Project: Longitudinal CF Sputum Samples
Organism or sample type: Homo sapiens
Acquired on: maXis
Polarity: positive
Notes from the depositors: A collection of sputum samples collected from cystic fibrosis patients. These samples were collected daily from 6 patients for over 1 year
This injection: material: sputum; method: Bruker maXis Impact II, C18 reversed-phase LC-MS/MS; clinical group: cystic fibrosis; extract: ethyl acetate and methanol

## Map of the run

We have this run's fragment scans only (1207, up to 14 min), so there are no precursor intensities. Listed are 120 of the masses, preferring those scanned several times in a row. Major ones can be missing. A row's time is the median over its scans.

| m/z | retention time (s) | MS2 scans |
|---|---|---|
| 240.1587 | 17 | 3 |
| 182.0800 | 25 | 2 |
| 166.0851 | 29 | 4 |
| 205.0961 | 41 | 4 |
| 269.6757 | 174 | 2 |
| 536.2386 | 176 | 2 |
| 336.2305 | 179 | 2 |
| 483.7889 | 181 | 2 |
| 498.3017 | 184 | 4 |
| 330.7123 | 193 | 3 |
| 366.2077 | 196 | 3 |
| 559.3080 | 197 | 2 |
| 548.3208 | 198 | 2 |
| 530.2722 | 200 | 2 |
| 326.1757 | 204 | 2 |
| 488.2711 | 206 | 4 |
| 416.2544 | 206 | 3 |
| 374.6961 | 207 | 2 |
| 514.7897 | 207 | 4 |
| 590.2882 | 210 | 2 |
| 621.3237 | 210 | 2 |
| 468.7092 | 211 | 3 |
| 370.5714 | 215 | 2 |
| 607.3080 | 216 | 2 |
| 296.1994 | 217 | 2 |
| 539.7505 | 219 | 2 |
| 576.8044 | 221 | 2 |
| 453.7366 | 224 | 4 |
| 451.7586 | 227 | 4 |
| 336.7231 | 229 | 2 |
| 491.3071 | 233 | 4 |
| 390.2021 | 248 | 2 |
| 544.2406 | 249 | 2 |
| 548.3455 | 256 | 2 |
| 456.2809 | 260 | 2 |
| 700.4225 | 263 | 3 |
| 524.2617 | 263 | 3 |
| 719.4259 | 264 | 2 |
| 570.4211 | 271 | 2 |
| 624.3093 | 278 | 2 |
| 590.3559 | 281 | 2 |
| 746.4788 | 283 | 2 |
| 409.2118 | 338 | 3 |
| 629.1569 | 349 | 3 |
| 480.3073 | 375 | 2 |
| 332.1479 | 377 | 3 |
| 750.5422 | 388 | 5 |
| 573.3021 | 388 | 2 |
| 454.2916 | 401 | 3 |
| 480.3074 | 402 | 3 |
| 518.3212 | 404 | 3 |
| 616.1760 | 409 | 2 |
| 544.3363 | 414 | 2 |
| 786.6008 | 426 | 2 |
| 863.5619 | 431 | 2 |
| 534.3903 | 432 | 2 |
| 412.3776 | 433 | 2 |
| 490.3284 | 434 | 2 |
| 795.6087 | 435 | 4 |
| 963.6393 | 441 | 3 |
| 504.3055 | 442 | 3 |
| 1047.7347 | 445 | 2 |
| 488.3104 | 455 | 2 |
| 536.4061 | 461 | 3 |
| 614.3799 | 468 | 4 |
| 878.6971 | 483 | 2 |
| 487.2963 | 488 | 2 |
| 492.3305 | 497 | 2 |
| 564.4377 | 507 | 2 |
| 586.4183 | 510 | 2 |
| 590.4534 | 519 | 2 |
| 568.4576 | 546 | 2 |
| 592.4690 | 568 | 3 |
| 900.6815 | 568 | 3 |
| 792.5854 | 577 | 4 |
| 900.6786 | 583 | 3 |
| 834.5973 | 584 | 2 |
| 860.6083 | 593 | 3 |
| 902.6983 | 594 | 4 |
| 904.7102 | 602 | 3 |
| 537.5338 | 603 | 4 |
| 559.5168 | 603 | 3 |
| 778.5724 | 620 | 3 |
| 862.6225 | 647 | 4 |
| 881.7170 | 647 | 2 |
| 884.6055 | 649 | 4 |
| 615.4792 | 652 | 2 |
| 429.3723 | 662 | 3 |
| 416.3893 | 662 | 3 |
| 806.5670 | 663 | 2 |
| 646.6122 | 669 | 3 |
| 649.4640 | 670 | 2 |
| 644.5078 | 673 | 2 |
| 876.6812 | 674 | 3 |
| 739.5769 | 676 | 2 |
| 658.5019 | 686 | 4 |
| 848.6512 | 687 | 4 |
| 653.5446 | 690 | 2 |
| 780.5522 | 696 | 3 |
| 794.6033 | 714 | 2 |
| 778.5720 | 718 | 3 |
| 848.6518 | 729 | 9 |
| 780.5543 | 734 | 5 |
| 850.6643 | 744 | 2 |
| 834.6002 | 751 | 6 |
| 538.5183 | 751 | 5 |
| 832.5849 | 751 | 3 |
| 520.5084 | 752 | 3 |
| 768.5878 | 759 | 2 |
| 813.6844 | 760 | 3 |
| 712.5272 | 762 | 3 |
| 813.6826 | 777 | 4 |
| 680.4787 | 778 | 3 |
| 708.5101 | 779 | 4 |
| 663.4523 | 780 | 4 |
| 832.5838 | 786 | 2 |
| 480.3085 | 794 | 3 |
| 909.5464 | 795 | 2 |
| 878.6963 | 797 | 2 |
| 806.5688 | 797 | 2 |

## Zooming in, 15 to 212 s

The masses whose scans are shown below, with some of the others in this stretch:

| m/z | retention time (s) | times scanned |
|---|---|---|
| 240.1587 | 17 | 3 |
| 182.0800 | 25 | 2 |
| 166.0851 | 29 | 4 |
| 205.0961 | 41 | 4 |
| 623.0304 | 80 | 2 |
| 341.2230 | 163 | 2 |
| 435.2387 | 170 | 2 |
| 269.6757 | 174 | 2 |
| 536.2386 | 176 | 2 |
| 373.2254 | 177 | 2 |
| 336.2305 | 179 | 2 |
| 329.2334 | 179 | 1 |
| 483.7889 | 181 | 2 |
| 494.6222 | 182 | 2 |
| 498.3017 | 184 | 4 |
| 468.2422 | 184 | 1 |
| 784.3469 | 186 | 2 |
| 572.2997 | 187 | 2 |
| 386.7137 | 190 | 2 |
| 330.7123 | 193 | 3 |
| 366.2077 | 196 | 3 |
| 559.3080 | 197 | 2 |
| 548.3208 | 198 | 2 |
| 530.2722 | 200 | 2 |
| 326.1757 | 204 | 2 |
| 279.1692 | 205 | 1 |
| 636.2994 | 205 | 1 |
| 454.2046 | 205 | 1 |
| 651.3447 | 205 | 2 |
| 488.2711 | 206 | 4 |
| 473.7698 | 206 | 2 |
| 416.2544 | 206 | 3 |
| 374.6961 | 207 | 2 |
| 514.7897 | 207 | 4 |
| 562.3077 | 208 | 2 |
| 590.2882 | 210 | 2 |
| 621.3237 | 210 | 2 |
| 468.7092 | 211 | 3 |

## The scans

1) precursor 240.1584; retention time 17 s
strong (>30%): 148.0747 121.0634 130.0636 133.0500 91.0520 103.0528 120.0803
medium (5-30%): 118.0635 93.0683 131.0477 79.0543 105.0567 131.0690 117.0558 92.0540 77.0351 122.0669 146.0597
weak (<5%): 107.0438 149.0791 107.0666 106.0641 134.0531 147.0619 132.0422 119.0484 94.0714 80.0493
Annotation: Putatively Salbutamol (C13H21NO3, [M+H]+): CC(C)(C)NCC(O)c1ccc(O)c(CO)c1. Belongs to Benzene and substituted derivatives.
Annotated peaks:
- 131.0477 C9H7O+
- 130.0636 C9H8N+
- 121.0634 C8H9O+
- 120.0803 C8H10N+
- 119.0484 C8H7O+
- 118.0635 C8H8N+
- 106.0641 C7H8N+
- 103.0528 C8H7+
- 93.0683 C7H9+
- 80.0493 C5H6N+
- 79.0543 C6H7+

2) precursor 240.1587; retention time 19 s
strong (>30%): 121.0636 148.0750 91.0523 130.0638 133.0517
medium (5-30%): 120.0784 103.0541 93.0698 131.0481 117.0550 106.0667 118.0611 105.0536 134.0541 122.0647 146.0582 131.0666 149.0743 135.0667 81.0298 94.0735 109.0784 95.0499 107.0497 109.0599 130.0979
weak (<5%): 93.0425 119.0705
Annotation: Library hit: Salbutamol; C13H21NO3; [M+H]+; CC(C)(C)NCC(O)c1ccc(O)c(CO)c1. Stereochemistry is not determined. Compound class: Benzenoids > Benzene and substituted derivatives.
Annotated peaks:
- 131.0481 C9H7O+
- 130.0638 C9H8N+
- 121.0636 C8H9O+
- 105.0536 C4H9O3+
- 103.0541 C8H7+
- 93.0698 C7H9+

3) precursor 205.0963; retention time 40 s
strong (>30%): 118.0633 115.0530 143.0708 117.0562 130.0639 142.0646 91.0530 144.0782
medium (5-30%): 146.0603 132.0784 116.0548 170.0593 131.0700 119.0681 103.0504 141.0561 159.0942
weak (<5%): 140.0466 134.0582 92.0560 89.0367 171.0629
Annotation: [M+H]+, C11H12N2O2, NC(Cc1c[nH]c2ccccc12)C(=O)O, Tryptophan [level 2] No standard was run, so an isomer is possible. Class: Organoheterocyclic compounds / Indoles and derivatives.
Annotated peaks:
- 170.0593 C11H8NO+
- 143.0708 C10H9N+•
- 142.0646 C10H8N+
- 130.0639 C9H8N+ indolylmethyl (quinolinium)
- 118.0633 C8H8N+ (piece *c1c[nH]c2ccccc12)
- 117.0562 C8H7N+•
- 115.0530 C9H7+
- 91.0530 C7H7+

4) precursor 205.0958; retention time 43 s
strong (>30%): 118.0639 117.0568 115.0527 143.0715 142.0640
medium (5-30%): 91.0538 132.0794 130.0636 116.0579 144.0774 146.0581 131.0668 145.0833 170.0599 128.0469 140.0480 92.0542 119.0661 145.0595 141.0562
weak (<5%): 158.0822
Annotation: [M+H]+ of Tryptophan (C11H12N2O2); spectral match. NC(Cc1c[nH]c2ccccc12)C(=O)O. (Organoheterocyclic compounds > Indoles and derivatives).
Annotated peaks:
- 146.0581 C9H8NO+
- 143.0715 C10H9N+•
- 142.0640 C10H8N+
- 140.0480 C10H6N+
- 132.0794 C9H10N+ (piece *Cc1c[nH]c2ccccc12)
- 130.0636 C9H8N+ indolylmethyl (quinolinium)
- 118.0639 C8H8N+ (piece *c1c[nH]c2ccccc12)
- 117.0568 C8H7N+•
- 115.0527 C9H7+
- 91.0538 C7H7+

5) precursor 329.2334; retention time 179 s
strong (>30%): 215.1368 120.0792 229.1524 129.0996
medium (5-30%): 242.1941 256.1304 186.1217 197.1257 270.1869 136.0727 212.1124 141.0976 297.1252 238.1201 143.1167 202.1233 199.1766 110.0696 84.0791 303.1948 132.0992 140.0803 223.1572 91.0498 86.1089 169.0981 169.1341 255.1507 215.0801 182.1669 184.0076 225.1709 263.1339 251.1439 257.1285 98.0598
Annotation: Fragments with one fitting formula: 143.1167 C7H15N2O+, 140.0803 C6H10N3O+, 120.0792 C8H10N+.

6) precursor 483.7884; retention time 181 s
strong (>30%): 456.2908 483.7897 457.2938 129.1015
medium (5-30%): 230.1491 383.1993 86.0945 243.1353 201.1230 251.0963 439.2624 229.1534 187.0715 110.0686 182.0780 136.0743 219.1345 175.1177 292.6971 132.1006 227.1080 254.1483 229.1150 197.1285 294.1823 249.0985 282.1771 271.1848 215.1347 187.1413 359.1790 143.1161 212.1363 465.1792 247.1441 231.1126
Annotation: Fragments with one fitting formula: 136.0743 C8H10NO+, 132.1006 C6H14NO2+, 129.1015 C6H13N2O+.

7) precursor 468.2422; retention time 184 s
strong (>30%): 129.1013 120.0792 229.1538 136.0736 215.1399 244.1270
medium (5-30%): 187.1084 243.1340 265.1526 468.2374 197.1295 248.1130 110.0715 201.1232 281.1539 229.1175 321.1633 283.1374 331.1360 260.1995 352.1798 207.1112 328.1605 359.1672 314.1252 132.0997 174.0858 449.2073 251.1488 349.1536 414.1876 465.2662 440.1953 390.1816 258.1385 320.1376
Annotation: Fragments with one fitting formula: 174.0858 C6H12N3O3+, 129.1013 C6H13N2O+.

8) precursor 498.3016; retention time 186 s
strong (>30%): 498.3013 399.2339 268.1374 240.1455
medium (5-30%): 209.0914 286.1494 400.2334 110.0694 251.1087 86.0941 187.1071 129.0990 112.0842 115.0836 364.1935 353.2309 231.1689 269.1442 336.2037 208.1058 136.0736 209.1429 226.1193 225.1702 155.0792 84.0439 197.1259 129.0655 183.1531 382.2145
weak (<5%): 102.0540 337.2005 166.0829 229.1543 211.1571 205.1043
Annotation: C22H40N7O6+; most likely C22H39N7O6 as [M+H]+. No structure assigned. Confidence 0.94.
Annotated peaks:
- 498.3013 C22H40N7O6+ (precursor)
- 364.1935 C17H26N5O4+
- 353.2309 C21H29N4O+
- 286.1494 C11H20N5O4+
- 269.1442 C8H21N4O6+
- 268.1374 C11H18N5O3+
- 240.1455 C12H20N2O3+•
- 231.1689 C11H23N2O3+
- 226.1193 C13H14N4+•
- 208.1058 C10H14N3O2+
- 197.1259 C10H17N2O2+
- 136.0736 C8H10NO+
- 129.0655 C5H9N2O2+
- 110.0694 C5H8N3+
- 102.0540 C4H8NO2+
- 84.0439 C4H6NO+
Candidates for C22H39N7O6 [M+H]+, with the chance of each:
- CC(C)CC(NC(=O)C(CCCNC(=N)N)NC(=O)C1CCC(=O)N1)C(=O)NC(C(=O)O)C(C)C (in silico), p=12%
- CCC(C)C(NC(=O)C(CCCNC(=N)N)NC(=O)C1CCC(=O)N1)C(=O)NC(C(=O)O)C(C)C (in silico), p=5%
- none of these, p=83%

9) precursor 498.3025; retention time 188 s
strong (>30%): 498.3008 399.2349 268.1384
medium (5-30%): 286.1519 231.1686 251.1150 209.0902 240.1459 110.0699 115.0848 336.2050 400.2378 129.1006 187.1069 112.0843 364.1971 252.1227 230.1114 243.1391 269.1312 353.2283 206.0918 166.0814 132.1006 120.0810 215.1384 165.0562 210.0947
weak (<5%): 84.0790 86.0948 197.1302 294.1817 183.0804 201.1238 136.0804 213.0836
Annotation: C22H40N7O6+; most likely C22H39N7O6 as [M+H]+. No structure assigned. Confidence 0.92.
Annotated peaks:
- 498.3008 C22H40N7O6+ (precursor)
- 399.2349 C20H29N7O2+•
- 268.1384 C11H18N5O3+
- 252.1227 C14H14N5+
- 251.1150 C16H15N2O+
- 231.1686 C11H23N2O3+
- 230.1114 C9H16N3O4+
- 213.0836 C7H11N5O3+•
- 209.0902 C10H13N2O3+
- 206.0918 C12H14O3+•
- 201.1238 C12H15N3+•
- 197.1302 C15H17+
- 187.1069 C8H15N2O3+
- 165.0562 C12H7N+•
- 132.1006 C6H14NO2+
- 129.1006 C6H13N2O+
- 115.0848 C5H11N2O+
- 110.0699 C5H8N3+
- 86.0948 C5H12N+
Candidates for C22H39N7O6 [M+H]+, with the chance of each:
- CC(C)CC(NC(=O)C(CCCNC(=N)N)NC(=O)C1CCC(=O)N1)C(=O)NC(C(=O)O)C(C)C (in silico), p=12%
- CCC(C)C(NC(=O)C(CCCNC(=N)N)NC(=O)C1CCC(=O)N1)C(=O)NC(C(=O)O)C(C)C (in silico), p=5%
- none of these, p=83%

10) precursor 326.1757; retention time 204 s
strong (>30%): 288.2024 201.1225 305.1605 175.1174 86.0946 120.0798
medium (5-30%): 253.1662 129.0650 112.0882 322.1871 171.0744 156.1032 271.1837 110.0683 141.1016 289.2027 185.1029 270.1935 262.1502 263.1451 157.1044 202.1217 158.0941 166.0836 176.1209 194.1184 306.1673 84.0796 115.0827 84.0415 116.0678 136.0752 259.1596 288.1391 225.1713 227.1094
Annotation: Fragments with one fitting formula: 120.0798 C8H10N+, 84.0796 C5H10N+.

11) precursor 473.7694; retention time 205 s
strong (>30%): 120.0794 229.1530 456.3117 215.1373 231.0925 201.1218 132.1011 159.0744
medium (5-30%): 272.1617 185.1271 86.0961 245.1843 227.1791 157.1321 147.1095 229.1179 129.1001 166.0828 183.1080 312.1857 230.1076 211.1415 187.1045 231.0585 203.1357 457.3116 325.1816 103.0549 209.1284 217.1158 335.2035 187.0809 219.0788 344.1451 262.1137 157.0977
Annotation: Fragments with one fitting formula: 157.1321 C8H17N2O+, 132.1011 C6H14NO2+, 120.0794 C8H10N+, 86.0961 C5H12N+.

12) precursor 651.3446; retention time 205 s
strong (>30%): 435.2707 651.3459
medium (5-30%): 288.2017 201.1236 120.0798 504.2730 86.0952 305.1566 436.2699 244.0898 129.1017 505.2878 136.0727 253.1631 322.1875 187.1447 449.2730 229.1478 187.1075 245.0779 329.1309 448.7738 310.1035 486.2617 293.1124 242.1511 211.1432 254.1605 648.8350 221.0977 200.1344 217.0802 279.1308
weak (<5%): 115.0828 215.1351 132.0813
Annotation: Fragments with one fitting formula: 120.0798 C8H10N+, 86.0952 C5H12N+.

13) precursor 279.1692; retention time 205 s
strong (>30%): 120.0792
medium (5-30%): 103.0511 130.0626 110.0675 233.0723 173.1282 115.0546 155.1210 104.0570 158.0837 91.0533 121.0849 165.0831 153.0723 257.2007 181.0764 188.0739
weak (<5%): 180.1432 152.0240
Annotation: C15H23N2O3+; most likely C15H22N2O3 as [M+H]+. No structure assigned. Confidence 0.91. Class: Carboxylic acids and derivatives. A better scan would help confirm this.
Annotated peaks:
- 120.0792 C8H10N+
- 91.0533 C7H7+

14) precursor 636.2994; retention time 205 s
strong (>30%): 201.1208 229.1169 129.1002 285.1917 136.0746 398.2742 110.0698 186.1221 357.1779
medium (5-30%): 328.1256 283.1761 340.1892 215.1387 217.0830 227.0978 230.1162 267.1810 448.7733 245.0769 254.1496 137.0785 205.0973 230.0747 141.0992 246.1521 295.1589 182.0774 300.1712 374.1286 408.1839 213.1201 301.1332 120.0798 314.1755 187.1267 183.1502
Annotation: Fragments with one fitting formula: 136.0746 C8H10NO+, 120.0798 C8H10N+, 110.0698 C5H8N3+.

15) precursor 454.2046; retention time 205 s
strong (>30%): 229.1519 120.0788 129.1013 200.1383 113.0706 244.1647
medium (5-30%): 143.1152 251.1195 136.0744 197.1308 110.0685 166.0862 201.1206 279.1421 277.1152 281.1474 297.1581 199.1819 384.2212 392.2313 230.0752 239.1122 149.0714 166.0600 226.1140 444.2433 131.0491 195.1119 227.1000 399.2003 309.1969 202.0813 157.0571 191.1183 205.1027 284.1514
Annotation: Fragments with one fitting formula: 136.0744 C8H10NO+, 129.1013 C6H13N2O+.

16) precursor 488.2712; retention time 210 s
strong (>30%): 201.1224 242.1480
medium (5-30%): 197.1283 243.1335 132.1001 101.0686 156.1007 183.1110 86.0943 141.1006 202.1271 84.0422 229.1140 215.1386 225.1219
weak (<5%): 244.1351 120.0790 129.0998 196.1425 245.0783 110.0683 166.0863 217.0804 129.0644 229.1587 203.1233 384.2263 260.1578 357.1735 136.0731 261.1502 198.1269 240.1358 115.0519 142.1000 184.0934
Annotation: Composition C21H38N5O8+; not identified further. Confidence 0.94.
Annotated peaks:
- 243.1335 C14H17N3O+•
- 242.1480 C11H20N3O3+
- 225.1219 C11H17N2O3+
- 201.1224 C9H17N2O3+
- 183.1110 C9H15N2O2+
- 156.1007 C8H14NO2+
- 141.1006 C7H13N2O+
- 132.1001 C6H14NO2+
- 120.0790 C8H10N+

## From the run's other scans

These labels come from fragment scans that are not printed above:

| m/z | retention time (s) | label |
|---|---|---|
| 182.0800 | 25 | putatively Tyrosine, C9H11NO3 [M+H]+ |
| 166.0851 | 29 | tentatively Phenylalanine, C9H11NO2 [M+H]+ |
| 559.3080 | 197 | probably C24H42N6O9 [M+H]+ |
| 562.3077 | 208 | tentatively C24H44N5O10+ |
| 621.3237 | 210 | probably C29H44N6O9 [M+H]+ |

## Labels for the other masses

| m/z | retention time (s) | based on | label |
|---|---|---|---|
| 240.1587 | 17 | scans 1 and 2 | putatively Salbutamol, C13H21NO3 [M+H]+ |
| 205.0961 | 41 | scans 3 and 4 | putatively Tryptophan, C11H12N2O2 [M+H]+ |
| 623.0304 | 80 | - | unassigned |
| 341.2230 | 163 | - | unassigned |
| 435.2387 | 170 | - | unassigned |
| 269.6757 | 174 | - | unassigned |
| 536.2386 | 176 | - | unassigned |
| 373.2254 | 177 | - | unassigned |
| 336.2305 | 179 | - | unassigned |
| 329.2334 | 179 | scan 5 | unassigned |
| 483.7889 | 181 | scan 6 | unassigned |
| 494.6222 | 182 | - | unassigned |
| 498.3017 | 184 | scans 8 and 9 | probably C22H39N7O6 [M+H]+ |
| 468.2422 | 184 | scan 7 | unassigned |
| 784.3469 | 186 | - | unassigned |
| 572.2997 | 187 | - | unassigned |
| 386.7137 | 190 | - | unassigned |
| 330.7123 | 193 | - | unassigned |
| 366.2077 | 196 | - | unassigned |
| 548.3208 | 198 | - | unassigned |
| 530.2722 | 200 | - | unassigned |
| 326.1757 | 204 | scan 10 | unassigned |
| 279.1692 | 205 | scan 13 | probably C15H22N2O3 [M+H]+ |
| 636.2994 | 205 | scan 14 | unassigned |
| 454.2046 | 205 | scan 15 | unassigned |
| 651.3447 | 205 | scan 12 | unassigned |
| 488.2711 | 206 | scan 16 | C21H38N5O8+ |
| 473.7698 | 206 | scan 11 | unassigned |
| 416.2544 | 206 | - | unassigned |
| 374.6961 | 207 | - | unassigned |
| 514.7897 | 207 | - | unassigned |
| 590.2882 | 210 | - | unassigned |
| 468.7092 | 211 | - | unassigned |